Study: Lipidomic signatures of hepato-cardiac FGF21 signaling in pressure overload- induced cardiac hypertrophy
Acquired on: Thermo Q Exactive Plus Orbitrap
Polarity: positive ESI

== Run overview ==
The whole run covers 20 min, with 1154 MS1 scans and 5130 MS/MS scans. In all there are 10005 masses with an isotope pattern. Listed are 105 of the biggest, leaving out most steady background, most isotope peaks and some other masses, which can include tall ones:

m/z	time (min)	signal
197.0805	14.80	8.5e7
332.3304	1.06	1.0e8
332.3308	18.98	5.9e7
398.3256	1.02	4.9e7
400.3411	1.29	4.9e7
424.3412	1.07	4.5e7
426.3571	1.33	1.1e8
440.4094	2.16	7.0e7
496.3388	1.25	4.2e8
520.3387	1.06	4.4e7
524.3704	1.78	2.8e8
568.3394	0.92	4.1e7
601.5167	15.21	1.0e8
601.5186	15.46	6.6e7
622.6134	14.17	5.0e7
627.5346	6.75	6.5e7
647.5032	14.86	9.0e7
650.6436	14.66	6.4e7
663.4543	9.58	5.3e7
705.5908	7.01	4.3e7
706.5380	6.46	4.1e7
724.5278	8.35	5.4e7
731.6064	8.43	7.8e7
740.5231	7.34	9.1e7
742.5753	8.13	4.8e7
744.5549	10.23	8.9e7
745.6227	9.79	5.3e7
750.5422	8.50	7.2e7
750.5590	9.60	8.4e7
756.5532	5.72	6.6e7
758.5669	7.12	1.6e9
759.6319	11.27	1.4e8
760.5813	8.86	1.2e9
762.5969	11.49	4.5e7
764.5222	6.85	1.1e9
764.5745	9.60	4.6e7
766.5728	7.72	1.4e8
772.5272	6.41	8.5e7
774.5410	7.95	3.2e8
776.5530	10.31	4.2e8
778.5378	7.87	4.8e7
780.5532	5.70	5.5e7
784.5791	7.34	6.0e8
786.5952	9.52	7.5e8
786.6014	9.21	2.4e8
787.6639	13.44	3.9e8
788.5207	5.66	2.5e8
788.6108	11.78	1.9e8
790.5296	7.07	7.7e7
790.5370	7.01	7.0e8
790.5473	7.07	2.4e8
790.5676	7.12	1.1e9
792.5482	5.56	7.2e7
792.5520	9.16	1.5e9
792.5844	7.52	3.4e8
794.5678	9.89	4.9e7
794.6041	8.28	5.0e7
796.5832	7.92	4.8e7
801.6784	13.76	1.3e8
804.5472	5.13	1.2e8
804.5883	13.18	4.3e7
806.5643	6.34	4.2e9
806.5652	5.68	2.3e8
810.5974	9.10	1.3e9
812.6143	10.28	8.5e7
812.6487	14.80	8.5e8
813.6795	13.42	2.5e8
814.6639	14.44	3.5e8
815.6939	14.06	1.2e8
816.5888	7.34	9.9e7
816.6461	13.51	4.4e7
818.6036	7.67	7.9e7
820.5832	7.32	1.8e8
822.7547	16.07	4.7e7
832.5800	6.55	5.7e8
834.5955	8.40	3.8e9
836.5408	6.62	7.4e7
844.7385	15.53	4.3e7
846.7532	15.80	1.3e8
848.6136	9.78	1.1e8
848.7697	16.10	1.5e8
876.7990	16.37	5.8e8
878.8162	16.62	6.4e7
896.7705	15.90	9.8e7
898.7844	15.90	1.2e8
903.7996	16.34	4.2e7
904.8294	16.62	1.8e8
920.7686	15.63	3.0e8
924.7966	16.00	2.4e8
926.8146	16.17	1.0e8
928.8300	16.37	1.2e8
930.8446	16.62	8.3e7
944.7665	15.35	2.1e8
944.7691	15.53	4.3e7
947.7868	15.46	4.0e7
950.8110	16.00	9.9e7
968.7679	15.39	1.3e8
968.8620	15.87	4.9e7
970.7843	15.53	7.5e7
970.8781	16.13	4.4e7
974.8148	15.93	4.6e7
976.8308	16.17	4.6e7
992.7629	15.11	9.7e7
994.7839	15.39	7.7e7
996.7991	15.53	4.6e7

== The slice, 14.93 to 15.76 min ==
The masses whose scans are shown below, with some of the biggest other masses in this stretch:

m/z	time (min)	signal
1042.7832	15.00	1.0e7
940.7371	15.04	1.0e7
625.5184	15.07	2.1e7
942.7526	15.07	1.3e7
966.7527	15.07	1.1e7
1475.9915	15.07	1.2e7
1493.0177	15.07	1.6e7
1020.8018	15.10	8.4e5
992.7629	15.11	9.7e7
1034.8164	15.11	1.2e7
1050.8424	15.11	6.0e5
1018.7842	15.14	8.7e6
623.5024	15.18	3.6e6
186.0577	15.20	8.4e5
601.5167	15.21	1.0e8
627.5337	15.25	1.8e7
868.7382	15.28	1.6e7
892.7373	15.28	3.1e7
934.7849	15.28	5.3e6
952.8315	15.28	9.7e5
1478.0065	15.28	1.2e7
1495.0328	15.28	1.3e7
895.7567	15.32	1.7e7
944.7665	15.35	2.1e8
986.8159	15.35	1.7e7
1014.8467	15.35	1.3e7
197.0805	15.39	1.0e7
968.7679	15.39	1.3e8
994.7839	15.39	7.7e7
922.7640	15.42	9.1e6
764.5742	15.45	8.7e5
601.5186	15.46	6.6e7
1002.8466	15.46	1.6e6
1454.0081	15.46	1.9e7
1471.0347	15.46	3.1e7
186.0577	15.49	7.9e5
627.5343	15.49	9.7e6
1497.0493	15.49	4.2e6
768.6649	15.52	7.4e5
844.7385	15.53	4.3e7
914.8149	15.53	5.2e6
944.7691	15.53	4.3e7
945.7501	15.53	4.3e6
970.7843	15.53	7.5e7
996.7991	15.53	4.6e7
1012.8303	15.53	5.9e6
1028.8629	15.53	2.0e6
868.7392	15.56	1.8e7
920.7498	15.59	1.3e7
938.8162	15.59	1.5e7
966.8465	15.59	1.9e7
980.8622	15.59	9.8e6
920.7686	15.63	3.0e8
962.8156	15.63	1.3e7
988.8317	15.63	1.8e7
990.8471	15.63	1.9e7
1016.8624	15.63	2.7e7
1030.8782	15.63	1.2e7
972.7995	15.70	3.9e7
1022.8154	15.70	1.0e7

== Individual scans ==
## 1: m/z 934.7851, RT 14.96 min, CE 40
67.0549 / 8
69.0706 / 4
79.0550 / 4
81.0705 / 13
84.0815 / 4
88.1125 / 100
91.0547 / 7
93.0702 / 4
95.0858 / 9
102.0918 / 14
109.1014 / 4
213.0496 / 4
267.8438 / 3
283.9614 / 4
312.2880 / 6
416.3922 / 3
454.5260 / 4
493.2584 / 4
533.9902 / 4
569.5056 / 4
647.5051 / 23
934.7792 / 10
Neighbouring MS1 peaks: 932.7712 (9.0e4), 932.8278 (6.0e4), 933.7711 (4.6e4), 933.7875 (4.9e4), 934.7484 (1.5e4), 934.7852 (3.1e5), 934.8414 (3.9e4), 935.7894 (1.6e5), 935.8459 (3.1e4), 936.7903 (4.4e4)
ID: Peaks explained: 647.5051 C43H67O4+, 81.0705 C6H9+. Best ion formula, uncertain: C60H104NO6+.

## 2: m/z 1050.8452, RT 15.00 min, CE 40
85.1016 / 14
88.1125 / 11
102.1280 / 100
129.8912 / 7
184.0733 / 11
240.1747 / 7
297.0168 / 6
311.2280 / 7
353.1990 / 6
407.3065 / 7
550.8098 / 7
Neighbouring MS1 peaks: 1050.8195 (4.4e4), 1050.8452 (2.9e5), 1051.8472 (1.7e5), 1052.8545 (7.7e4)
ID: Low-mass fragments fit 102.1280 C6H16N+, 88.1125 C5H14N+, 85.1016 C6H13+. No formula scored well. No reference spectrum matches.

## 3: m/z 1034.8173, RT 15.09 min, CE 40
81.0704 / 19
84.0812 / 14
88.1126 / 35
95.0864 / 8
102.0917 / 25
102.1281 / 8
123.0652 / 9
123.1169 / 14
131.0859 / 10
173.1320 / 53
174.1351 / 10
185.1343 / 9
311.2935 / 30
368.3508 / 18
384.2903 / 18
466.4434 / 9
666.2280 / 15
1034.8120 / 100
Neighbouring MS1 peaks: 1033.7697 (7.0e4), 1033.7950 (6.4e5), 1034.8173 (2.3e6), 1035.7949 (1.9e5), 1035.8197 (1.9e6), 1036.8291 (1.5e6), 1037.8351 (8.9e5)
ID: Low-mass fragments fit 123.1169 C9H15+, 102.0917 C5H12NO+, 88.1126 C5H14N+, 84.0812 C5H10N+, 81.0704 C6H9+. No formula scored well. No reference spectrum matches.

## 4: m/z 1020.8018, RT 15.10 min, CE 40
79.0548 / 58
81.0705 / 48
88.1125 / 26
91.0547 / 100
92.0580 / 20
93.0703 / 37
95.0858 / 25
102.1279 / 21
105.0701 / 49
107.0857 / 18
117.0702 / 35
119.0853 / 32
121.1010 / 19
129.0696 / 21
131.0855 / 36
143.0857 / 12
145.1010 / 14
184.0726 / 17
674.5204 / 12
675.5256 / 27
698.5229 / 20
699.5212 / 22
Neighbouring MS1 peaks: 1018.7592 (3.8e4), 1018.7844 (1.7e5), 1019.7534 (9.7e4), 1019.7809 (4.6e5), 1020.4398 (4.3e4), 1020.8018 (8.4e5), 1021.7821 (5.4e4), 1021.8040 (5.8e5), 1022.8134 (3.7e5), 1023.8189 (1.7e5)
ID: Assigned ions: 105.0701 C8H9+, 91.0547 C7H7+, 81.0705 C6H9+, 79.0548 C6H7+. Best ion formula, uncertain: C67H106NO6+.

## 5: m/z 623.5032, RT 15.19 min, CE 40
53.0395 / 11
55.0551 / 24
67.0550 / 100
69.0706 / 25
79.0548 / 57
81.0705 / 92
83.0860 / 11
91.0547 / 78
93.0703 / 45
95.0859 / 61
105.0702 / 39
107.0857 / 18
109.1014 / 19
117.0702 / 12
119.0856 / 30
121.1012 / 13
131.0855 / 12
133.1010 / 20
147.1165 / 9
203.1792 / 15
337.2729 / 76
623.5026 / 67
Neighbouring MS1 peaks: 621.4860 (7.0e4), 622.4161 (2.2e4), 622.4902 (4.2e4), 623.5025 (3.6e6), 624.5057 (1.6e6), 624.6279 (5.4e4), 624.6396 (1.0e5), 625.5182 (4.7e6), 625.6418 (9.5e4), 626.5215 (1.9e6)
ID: Fragment formulas: 81.0705 C6H9+, 67.0550 C5H7+. Best ion formula, uncertain: C41H67O4+.

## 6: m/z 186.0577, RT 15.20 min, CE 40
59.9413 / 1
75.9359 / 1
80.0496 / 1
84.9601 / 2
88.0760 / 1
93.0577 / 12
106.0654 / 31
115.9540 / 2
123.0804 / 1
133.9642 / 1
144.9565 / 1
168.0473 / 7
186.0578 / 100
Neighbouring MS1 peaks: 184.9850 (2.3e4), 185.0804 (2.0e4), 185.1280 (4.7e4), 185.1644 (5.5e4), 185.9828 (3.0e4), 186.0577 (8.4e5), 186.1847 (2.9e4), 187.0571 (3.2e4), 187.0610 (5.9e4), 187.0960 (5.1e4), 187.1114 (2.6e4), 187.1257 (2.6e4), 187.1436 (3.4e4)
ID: Precursor loses H2O to 168.0473. Best ion formula, uncertain: C8H12NO2S+. The call may need more than this one scan.

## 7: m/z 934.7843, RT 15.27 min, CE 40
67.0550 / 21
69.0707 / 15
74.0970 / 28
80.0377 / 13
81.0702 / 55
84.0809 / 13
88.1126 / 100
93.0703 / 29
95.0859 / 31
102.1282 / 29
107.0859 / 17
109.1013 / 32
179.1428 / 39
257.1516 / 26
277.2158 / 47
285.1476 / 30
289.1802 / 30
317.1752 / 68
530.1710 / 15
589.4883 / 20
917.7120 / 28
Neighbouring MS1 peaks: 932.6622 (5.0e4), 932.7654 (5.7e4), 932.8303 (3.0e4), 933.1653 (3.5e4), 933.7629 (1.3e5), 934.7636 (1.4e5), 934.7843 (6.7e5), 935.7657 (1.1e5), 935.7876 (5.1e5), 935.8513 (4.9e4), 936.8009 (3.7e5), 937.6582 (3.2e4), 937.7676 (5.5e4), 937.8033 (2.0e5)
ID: Peaks explained: 317.1752 C19H25O4+, 81.0702 C6H9+. Best ion formula, uncertain: C60H104NO6+. Class: Glycerolipids.

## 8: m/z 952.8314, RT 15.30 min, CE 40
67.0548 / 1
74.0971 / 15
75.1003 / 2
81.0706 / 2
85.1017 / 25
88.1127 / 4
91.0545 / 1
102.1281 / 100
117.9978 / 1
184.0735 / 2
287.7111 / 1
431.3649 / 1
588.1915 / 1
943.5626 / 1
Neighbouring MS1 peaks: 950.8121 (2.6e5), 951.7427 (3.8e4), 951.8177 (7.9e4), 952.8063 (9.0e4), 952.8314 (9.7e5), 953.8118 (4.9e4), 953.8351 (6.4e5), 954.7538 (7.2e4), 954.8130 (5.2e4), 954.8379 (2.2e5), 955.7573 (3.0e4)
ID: Best ion formula, uncertain: C61H110NO6+.

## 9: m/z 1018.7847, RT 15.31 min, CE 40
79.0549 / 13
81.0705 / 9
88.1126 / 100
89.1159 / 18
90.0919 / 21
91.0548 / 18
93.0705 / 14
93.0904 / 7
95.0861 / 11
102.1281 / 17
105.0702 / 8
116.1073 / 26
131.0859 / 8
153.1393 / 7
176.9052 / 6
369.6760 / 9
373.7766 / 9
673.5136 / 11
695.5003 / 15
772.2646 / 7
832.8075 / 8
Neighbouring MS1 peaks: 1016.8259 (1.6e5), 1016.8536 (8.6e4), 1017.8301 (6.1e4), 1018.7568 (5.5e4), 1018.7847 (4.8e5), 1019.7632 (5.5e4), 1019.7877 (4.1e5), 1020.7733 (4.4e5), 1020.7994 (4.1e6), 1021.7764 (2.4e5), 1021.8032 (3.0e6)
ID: Best ion formula, uncertain: C67H104NO6+. Class: Glycerolipids. A better scan would help confirm this.

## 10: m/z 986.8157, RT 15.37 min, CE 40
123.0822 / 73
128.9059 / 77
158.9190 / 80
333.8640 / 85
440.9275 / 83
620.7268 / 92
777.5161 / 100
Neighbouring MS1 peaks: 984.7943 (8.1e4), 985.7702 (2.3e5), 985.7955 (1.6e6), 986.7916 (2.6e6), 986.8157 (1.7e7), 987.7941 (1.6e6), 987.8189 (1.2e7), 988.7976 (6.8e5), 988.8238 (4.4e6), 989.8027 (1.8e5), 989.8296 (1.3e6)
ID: Best ion formula, uncertain: C64H108NO6+. Much of the strong signal is not assigned to this ion.

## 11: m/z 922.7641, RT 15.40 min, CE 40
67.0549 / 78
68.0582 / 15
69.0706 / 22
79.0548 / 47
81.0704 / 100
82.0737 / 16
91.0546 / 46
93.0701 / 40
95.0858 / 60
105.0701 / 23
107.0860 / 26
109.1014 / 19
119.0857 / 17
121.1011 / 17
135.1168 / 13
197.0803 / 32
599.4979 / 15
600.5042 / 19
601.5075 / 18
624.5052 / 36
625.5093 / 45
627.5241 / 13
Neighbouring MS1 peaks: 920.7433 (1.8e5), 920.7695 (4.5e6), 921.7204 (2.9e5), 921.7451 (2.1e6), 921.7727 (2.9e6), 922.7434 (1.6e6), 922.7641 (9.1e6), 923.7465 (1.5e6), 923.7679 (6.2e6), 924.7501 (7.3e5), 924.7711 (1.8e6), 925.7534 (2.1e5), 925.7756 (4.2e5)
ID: Low-mass fragments fit 95.0858 C7H11+, 91.0546 C7H7+, 81.0704 C6H9+, 79.0548 C6H7+, 67.0549 C5H7+. No formula scored well. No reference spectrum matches.

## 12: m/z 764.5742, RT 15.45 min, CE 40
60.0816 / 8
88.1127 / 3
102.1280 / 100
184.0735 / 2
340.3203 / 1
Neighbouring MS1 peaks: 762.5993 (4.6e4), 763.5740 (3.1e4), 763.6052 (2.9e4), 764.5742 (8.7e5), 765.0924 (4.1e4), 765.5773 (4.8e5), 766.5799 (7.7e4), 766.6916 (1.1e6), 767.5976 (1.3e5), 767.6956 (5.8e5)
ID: Low-mass fragments fit 102.1280 C6H16N+, 60.0816 C3H10N+. No formula scored well. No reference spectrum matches.

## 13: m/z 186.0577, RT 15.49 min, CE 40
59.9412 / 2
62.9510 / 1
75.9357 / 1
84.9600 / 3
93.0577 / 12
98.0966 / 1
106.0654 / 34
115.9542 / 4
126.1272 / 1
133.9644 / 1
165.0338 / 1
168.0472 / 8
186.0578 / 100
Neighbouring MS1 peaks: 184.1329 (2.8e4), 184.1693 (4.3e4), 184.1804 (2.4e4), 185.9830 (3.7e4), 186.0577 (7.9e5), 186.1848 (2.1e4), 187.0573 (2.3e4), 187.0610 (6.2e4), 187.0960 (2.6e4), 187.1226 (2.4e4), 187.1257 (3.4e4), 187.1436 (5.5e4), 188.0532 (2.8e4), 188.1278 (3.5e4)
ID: Precursor loses H2O to 168.0472. Best ion formula, uncertain: C8H12NO2S+. The call may need more than this one scan.

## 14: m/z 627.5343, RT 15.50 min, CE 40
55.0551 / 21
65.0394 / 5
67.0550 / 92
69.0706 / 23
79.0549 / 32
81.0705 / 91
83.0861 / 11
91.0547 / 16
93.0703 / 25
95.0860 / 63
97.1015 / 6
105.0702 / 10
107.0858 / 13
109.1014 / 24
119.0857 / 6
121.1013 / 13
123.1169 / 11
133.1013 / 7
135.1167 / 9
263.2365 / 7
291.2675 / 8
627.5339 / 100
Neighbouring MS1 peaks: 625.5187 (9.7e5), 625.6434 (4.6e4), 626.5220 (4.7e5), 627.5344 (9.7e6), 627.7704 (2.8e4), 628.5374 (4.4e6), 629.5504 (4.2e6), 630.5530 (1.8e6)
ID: C41H71O4+; most likely C41H72O5 as [M+H-H2O]+. No structure assigned. Class: Glycerolipids.

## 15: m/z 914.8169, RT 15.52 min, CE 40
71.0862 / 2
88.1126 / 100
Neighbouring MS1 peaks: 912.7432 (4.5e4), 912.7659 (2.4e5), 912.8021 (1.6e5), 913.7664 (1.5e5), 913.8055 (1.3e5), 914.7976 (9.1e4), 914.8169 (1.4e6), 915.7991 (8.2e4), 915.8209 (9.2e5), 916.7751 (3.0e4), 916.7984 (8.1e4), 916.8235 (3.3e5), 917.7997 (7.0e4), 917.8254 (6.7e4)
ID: Best ion formula, uncertain: C58H108NO6+.

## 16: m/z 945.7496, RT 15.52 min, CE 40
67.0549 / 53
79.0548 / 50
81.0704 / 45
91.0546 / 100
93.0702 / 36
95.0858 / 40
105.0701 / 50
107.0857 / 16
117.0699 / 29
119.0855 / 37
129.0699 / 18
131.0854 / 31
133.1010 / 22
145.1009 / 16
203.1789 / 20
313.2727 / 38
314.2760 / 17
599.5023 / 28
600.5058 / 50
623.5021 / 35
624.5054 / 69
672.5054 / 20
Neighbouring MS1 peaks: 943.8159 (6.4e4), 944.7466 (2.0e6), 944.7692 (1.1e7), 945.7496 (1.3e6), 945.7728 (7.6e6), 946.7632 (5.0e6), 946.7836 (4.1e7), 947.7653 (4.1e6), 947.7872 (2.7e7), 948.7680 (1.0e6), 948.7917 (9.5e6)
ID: Low-mass fragments fit 105.0701 C8H9+, 91.0546 C7H7+, 81.0704 C6H9+, 79.0548 C6H7+, 67.0549 C5H7+. No formula scored well. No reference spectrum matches. The spectrum may be mixed.

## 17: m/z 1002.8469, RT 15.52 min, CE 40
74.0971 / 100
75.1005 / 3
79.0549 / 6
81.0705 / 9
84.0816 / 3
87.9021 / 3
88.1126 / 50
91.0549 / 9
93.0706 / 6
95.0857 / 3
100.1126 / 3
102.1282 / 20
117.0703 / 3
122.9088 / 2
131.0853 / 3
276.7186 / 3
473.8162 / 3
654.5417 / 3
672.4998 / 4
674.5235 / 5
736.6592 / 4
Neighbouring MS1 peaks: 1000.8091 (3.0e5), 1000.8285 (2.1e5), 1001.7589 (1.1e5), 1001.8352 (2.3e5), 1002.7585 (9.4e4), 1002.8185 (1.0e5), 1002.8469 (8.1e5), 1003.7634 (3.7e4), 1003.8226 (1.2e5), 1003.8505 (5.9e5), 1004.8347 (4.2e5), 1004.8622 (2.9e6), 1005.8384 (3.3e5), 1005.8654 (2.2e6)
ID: Best ion formula, uncertain: C65H112NO6+.

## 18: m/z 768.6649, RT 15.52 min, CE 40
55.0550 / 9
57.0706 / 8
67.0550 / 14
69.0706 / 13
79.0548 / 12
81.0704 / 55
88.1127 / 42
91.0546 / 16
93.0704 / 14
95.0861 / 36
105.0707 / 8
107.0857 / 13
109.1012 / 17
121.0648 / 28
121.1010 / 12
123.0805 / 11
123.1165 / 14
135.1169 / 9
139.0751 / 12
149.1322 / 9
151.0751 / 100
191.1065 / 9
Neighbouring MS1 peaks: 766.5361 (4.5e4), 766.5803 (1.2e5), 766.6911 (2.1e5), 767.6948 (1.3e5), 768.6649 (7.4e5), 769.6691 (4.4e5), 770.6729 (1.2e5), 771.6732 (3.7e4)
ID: Best ion formula, uncertain: C53H86NO2+. A better scan would help confirm this.

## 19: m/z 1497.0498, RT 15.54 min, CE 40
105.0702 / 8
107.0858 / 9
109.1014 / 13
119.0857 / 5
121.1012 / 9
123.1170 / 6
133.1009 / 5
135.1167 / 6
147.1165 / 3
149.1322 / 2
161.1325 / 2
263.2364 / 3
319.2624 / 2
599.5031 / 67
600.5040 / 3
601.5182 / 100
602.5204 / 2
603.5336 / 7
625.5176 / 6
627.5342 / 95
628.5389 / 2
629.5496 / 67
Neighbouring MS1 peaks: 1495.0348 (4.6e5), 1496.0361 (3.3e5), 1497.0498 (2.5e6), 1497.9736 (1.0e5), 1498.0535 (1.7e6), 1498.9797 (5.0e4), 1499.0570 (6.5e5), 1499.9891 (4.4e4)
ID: Ion formula C83H152NO17P2+; adduct and structure open. Much of the strong signal is not assigned to this ion.

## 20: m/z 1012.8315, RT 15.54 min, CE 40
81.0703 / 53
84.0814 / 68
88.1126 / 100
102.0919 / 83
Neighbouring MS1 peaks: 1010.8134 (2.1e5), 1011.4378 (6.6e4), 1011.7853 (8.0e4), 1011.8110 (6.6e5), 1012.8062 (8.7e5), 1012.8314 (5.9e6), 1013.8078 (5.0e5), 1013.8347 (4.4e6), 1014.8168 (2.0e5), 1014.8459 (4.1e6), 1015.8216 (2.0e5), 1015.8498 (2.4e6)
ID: Best ion formula, uncertain: C66H110NO6+. A better scan would help confirm this.

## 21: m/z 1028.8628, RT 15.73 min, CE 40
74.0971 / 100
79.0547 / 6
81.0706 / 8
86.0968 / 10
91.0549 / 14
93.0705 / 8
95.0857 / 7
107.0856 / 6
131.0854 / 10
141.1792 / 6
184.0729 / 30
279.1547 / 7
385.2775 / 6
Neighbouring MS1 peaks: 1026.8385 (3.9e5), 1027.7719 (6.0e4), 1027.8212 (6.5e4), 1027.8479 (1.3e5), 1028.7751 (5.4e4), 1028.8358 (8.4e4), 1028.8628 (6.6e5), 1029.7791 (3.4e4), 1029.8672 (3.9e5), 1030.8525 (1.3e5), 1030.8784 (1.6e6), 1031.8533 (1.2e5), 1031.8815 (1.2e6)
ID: Fragment formulas: 131.0854 C10H11+, 91.0549 C7H7+. Best ion formula, uncertain: C67H114NO6+. Class: Glycerolipids.

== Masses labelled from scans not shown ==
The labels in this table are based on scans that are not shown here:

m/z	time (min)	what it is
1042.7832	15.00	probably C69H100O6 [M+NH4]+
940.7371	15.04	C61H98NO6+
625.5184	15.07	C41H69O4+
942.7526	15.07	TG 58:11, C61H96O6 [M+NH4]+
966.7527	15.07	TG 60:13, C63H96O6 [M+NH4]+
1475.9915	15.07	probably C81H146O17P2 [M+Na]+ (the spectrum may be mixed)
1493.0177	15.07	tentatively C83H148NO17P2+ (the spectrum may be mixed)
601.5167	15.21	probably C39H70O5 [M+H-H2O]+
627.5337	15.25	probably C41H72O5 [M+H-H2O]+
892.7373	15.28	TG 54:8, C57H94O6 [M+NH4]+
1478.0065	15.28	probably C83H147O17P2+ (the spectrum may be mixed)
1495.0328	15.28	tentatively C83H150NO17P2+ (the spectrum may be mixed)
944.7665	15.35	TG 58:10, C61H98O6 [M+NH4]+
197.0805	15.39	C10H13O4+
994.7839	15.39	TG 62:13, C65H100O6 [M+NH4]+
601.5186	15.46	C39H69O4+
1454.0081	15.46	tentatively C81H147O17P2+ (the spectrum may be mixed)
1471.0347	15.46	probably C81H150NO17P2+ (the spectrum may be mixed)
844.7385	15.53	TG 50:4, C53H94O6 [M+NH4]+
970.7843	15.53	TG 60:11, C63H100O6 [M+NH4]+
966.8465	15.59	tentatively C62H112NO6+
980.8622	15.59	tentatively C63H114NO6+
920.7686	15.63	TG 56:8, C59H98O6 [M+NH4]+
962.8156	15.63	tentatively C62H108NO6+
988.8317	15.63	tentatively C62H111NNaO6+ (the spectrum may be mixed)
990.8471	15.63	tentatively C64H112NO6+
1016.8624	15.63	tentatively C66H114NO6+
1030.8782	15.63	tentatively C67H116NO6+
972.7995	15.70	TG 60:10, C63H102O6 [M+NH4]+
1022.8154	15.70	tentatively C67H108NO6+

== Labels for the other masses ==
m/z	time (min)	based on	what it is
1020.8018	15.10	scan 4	tentatively C67H106NO6+
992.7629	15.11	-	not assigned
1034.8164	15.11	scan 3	not assigned
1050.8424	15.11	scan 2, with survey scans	probably an isotope peak of 1048.8312
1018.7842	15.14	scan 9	tentatively C67H104NO6+
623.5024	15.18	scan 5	tentatively C41H67O4+
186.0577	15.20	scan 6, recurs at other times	tentatively C8H12NO2S+ (perhaps background, or a peak's tail)
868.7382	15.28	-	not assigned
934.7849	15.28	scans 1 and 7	tentatively C60H104NO6+
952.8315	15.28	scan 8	tentatively C61H110NO6+
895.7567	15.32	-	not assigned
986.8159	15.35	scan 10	tentatively C64H108NO6+ (the spectrum may be mixed)
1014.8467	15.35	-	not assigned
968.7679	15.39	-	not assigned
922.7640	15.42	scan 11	not assigned
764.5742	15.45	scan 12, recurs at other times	not assigned (perhaps background, or a peak's tail)
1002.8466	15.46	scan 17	tentatively C65H112NO6+
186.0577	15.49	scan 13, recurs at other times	tentatively C8H12NO2S+ (perhaps background, or a peak's tail)
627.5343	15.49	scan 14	probably C41H72O5 [M+H-H2O]+
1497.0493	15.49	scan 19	probably C83H152NO17P2+ (the spectrum may be mixed)
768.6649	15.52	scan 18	tentatively C53H86NO2+
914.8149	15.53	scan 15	tentatively C58H108NO6+
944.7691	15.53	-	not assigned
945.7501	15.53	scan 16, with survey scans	probably an isotope peak of 944.7477
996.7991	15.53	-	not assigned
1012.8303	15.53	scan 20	tentatively C66H110NO6+
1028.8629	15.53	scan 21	tentatively C67H114NO6+
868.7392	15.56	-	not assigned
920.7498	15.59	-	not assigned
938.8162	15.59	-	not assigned